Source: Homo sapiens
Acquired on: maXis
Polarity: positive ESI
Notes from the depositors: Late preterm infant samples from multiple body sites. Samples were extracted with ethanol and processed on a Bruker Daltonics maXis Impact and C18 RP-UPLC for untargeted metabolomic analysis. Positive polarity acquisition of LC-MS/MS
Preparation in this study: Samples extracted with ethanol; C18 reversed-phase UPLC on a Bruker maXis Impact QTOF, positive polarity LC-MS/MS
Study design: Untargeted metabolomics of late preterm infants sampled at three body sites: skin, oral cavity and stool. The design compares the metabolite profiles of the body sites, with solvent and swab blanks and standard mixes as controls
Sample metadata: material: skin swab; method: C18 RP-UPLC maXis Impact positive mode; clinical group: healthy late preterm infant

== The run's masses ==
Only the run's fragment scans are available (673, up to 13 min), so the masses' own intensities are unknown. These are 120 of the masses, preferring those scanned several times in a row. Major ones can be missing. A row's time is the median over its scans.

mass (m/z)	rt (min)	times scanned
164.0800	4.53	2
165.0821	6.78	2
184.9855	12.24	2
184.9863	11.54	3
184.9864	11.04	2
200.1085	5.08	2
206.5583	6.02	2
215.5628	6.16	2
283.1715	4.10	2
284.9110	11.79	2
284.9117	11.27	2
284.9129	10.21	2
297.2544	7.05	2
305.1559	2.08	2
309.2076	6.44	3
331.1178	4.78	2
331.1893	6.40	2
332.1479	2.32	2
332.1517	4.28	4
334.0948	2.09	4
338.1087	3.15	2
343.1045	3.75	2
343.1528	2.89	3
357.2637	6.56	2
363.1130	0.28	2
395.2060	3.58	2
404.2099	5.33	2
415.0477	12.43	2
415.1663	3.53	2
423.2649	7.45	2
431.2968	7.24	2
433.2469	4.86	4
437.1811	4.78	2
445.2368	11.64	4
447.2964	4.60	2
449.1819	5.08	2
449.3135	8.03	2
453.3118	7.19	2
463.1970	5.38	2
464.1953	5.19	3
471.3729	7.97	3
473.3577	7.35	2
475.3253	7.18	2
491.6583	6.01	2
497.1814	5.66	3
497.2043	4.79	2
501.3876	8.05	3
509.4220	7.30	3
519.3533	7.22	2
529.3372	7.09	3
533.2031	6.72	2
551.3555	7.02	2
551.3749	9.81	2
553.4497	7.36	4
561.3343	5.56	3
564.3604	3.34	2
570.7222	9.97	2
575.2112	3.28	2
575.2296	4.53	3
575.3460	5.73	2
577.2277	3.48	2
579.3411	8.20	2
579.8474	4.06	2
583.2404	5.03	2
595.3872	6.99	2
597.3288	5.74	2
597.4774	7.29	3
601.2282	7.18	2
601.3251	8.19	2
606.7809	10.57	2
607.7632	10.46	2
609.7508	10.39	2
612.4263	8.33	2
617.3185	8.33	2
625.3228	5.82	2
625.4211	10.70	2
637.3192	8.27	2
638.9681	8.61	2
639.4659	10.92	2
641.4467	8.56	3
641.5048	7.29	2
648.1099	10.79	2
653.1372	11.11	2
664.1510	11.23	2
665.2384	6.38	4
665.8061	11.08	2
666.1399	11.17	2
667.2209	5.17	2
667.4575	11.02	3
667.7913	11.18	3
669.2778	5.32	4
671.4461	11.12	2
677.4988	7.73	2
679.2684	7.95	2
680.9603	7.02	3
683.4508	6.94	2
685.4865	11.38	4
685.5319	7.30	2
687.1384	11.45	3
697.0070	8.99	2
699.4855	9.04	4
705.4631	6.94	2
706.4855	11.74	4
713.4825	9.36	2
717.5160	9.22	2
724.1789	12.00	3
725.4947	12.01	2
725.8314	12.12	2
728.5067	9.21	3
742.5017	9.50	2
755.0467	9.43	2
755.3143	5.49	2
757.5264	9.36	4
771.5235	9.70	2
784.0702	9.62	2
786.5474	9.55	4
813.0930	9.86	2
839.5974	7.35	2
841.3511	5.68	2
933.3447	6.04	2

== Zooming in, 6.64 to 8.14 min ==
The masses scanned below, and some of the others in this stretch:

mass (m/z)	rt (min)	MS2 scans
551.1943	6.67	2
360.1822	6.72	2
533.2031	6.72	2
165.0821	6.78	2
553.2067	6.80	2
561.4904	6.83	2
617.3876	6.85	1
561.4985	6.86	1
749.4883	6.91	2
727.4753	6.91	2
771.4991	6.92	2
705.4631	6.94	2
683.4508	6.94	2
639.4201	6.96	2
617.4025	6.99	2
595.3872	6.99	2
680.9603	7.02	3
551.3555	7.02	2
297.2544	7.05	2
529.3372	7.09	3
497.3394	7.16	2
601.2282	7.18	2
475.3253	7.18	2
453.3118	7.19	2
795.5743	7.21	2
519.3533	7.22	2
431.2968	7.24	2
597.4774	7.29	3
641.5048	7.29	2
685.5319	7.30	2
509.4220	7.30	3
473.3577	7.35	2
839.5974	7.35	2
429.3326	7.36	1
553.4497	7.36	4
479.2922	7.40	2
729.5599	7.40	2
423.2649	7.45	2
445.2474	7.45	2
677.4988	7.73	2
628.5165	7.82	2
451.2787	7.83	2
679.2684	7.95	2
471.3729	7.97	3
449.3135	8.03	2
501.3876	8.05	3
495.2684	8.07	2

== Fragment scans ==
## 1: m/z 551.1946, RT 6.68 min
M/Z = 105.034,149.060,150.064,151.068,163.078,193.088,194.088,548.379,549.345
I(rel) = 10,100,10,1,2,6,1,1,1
Composition C30H31O10+; not identified further. Likely class: Benzene and substituted derivatives. A better scan would help confirm this.
Fragment ions:
  105.034 C7H5O+
  149.060 C9H9O2+
  193.088 C11H13O3+

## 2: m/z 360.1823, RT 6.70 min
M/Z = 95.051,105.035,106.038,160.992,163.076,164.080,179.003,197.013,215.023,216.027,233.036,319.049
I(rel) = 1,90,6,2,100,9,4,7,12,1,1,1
Tentatively Di(propylene glycol) dibenzoate, CC(COCC(C)OC(=O)c1ccccc1)OC(=O)c1ccccc1 (C20H22O5, [M+NH4]+). Likely class: Benzene and substituted derivatives.
Fragment ions:
  105.035 C7H5O+
  163.076 C10H11O2+
Possible structures for C20H22O5 [M+NH4]+ (probability):
  Di(propylene glycol) dibenzoate, CC(COCC(C)OC(=O)c1ccccc1)OC(=O)c1ccccc1, p=62%
  2-(2-benzoyloxypropoxy)propyl benzoate, CC(COC(=O)c1ccccc1)OCC(C)OC(=O)c1ccccc1, p=14%
  2-(1-benzoyloxypropan-2-yloxy)propyl benzoate, CC(COC(=O)c1ccccc1)OC(C)COC(=O)c1ccccc1, p=6%
  3-(3-benzoyloxypropoxy)propyl benzoate, O=C(OCCCOCCCOC(=O)c1ccccc1)c1ccccc1, p=4%
  other, p=14%

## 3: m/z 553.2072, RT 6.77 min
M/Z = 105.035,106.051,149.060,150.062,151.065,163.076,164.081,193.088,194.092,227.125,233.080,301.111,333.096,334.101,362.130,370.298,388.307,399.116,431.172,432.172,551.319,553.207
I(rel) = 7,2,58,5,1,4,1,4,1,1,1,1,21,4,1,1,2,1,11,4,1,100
Likely formula C28H34O10 ([M+Na]+, ion C28H34NaO10+).
Fragment ions:
  105.035 C7H5O+
  149.060 C9H9O2+
  163.076 C10H11O2+
  193.088 C11H13O3+
  553.207 precursor

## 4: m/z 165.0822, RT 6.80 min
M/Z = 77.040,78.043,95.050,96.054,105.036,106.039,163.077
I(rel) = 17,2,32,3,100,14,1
Best ion formula, uncertain: C10H11O2+. The selected precursor is its M+2 isotope peak.

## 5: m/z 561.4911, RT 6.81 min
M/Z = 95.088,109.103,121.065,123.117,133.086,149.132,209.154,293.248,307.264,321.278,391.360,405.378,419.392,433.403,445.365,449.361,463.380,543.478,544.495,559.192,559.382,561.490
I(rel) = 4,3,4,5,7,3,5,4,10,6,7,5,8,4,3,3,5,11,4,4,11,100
Composition C36H65O4+; not identified further. Likely class: Fatty Acyls.
Fragment ions:
  109.103 C8H13+
  121.065 C8H9O+
  123.117 C9H15+
  149.132 C11H17+
  209.154 C13H21O2+
  293.248 C19H33O2+
  307.264 C20H35O2+
  321.278 C21H37O2+
  391.360 C26H47O2+
  405.378 C27H49O2+
  419.392 C28H51O2+
  433.403 C29H53O2+
  445.365 C29H49O3+
  449.361 C28H49O4+
  463.380 C29H51O4+
  543.478 C36H63O3+
  561.490 precursor

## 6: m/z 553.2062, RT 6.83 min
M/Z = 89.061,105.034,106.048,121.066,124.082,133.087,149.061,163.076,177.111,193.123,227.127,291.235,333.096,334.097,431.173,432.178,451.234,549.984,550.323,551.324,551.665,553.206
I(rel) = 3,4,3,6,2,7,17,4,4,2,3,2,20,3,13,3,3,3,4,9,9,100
Likely formula C28H34O10 ([M+Na]+, ion C28H34NaO10+). A better scan would help confirm this.
Fragment ions:
  89.061 C4H9O2+
  105.034 C7H5O+
  121.066 C8H9O+
  133.087 C6H13O3+
  149.061 C9H9O2+
  163.076 C10H11O2+
  177.111 C8H17O4+
  193.123 C12H17O2+
  553.206 precursor
Possible structures for C28H34O10 [M+Na]+ (probability):
  bis[2-(2-benzoyloxyethoxy)ethyl] hexanedioate, O=C(CCCCC(=O)OCCOCCOC(=O)c1ccccc1)OCCOCCOC(=O)c1ccccc1, p=26%
  other, p=74%

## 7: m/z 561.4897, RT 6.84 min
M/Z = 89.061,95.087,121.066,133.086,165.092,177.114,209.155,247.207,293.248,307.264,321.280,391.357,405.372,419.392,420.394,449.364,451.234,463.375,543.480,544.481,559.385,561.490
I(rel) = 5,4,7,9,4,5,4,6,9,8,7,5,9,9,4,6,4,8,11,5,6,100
Best ion formula, uncertain: C36H65O4+. Likely class: Fatty Acyls.
Fragment ions:
  95.087 C7H11+
  121.066 C8H9O+
  165.092 C10H13O2+
  209.155 C13H21O2+
  247.207 C17H27O+
  293.248 C19H33O2+
  307.264 C20H35O2+
  321.280 C21H37O2+
  391.357 C26H47O2+
  405.372 C27H49O2+
  419.392 C28H51O2+
  449.364 C28H49O4+
  463.375 C29H51O4+
  543.480 C36H63O3+
  561.490 precursor

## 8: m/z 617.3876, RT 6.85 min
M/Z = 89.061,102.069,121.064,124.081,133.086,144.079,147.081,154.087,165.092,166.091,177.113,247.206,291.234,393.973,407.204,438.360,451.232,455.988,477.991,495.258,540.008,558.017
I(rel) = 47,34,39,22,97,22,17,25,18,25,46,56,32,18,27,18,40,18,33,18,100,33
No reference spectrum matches. No confident formula. Small ions: 89.061 C4H9O2+.

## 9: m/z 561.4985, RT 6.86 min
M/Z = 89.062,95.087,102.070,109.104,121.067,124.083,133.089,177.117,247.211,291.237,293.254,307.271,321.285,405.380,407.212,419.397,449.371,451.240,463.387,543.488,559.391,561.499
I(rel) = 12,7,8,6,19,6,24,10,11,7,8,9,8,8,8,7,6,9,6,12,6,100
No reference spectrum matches. No confident formula. Precursor loses H2O to 543.488. Small ions: 95.087 C7H11+.

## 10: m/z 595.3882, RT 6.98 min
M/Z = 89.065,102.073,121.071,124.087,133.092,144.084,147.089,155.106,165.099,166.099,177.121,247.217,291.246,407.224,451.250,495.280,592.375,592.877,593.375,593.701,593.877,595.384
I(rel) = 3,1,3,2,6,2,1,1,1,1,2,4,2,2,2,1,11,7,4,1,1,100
Best ion formula, uncertain: C31H56NaO9+. A better scan would help confirm this.

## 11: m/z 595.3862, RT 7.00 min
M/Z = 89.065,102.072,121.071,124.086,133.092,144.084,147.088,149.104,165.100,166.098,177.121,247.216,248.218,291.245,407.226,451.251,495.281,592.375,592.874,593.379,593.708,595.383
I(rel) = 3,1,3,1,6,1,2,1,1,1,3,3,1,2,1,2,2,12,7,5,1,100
Best ion formula, uncertain: C31H56NaO9+. A better scan would help confirm this.

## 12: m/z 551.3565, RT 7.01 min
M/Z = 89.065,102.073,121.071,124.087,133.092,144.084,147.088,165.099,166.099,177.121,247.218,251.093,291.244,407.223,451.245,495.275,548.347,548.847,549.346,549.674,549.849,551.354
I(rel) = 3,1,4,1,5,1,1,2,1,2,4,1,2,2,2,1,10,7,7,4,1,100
Best ion formula, uncertain: C29H52NaO8+. This ion alone may not settle the call.

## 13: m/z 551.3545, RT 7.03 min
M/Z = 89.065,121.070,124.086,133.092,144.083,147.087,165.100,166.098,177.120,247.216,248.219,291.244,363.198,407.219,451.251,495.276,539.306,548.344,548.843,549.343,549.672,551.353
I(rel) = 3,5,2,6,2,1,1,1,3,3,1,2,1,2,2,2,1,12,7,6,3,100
Best ion formula, uncertain: C29H52NaO8+. This ion alone may not settle the call.

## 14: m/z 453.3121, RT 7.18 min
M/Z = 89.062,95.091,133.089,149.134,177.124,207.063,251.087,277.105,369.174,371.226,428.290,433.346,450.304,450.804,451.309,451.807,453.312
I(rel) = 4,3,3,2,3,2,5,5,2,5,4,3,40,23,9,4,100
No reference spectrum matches. No confident formula. Small ions: 149.134 C11H17+, 89.062 C4H9O2+.

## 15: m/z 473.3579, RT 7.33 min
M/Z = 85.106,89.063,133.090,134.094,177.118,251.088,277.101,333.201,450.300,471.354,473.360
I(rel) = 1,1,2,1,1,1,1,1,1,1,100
Best ion formula, uncertain: C30H49O4+. A better scan would help confirm this.

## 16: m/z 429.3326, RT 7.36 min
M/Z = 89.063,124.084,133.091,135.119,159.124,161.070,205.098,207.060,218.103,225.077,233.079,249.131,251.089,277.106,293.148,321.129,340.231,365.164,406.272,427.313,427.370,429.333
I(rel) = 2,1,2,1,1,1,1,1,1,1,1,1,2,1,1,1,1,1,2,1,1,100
Best ion formula, uncertain: C23H45N2O5+. This ion alone may not settle the call.

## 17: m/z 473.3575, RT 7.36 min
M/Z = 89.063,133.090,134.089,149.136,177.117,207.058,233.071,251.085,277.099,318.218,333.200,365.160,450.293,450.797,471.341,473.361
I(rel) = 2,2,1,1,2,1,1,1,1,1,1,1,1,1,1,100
Best ion formula, uncertain: C30H49O4+. A better scan would help confirm this.

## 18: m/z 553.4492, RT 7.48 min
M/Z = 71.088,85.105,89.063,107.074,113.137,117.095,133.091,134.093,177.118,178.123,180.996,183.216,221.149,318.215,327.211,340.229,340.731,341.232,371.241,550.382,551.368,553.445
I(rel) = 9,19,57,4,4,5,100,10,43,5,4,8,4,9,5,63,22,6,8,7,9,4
Best ion formula, uncertain: C28H61N2O8+. This ion alone may not settle the call. Much of the strong signal is not assigned to this ion.

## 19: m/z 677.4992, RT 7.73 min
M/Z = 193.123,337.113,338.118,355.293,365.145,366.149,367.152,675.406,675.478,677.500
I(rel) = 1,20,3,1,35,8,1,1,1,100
Best ion formula, uncertain: C40H69O8+. This ion alone may not settle the call.

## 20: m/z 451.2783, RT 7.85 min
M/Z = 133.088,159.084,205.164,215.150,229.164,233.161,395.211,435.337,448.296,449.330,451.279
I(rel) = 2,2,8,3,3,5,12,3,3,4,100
Best ion formula, uncertain: C27H40NaO4+. This ion alone may not settle the call.

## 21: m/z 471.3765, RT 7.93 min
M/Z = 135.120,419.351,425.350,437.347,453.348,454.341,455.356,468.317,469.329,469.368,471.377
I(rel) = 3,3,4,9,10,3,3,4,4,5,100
Best ion formula, uncertain: C29H52NaO3+. This ion alone may not settle the call.

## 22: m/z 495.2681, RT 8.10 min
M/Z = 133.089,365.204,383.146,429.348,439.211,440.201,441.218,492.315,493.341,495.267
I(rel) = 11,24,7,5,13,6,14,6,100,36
Best ion formula, uncertain: C30H40O4P+. A better scan would help confirm this.

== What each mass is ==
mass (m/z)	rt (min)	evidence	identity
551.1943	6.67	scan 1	probably C30H31O10+
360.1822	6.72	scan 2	tentatively Di(propylene glycol) dibenzoate, C20H22O5 [M+NH4]+, usually a lab contaminant
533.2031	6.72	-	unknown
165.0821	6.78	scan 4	perhaps an isotope peak of C10H11O2+
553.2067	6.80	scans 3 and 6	probably C28H34O10 [M+Na]+
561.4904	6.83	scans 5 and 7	C36H65O4+
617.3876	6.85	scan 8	unknown
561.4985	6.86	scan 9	unknown
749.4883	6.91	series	likely a PEG-type polymer or detergent, one of a series 44.026 Da apart in neutral mass
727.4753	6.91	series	likely a PEG-type polymer or detergent, one of a series 44.026 Da apart in neutral mass
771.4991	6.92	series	likely a PEG-type polymer or detergent, one of a series 44.026 Da apart in neutral mass
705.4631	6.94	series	likely a PEG-type polymer or detergent, one of a series 44.026 Da apart in neutral mass
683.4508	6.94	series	likely a PEG-type polymer or detergent, one of a series 44.026 Da apart in neutral mass
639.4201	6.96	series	likely a PEG-type polymer or detergent, one of a series 44.026 Da apart in neutral mass
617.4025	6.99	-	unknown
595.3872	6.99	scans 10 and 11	tentatively C31H56NaO9+
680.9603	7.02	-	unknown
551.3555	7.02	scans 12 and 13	tentatively C29H52NaO8+
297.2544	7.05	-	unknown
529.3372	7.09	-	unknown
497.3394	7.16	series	likely a PEG-type polymer or detergent, one of a series 44.026 Da apart in neutral mass
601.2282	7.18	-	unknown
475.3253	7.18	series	likely a PEG-type polymer or detergent, one of a series 44.026 Da apart in neutral mass
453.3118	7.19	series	likely a PEG-type polymer or detergent, one of a series 44.026 Da apart in neutral mass
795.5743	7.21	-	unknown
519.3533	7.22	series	likely a PEG-type polymer or detergent, one of a series 44.026 Da apart in neutral mass
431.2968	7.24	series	likely a PEG-type polymer or detergent, one of a series 44.026 Da apart in neutral mass
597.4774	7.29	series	likely a PEG-type polymer or detergent, one of a series 44.026 Da apart in neutral mass
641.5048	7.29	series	likely a PEG-type polymer or detergent, one of a series 44.026 Da apart in neutral mass
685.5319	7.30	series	likely a PEG-type polymer or detergent, one of a series 44.026 Da apart in neutral mass
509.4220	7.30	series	likely a PEG-type polymer or detergent, one of a series 44.026 Da apart in neutral mass
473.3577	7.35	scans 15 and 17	tentatively C30H49O4+
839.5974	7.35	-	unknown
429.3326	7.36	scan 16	tentatively C23H45N2O5+
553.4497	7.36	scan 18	tentatively C28H61N2O8+ (the spectrum may be mixed)
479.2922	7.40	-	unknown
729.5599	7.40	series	likely a PEG-type polymer or detergent, one of a series 44.026 Da apart in neutral mass
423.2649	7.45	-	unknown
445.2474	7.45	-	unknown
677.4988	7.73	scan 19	tentatively C40H69O8+
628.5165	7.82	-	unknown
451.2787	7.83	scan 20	tentatively C27H40NaO4+
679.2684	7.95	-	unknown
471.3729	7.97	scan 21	tentatively C29H52NaO3+
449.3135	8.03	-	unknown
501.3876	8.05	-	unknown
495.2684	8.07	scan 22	tentatively C30H40O4P+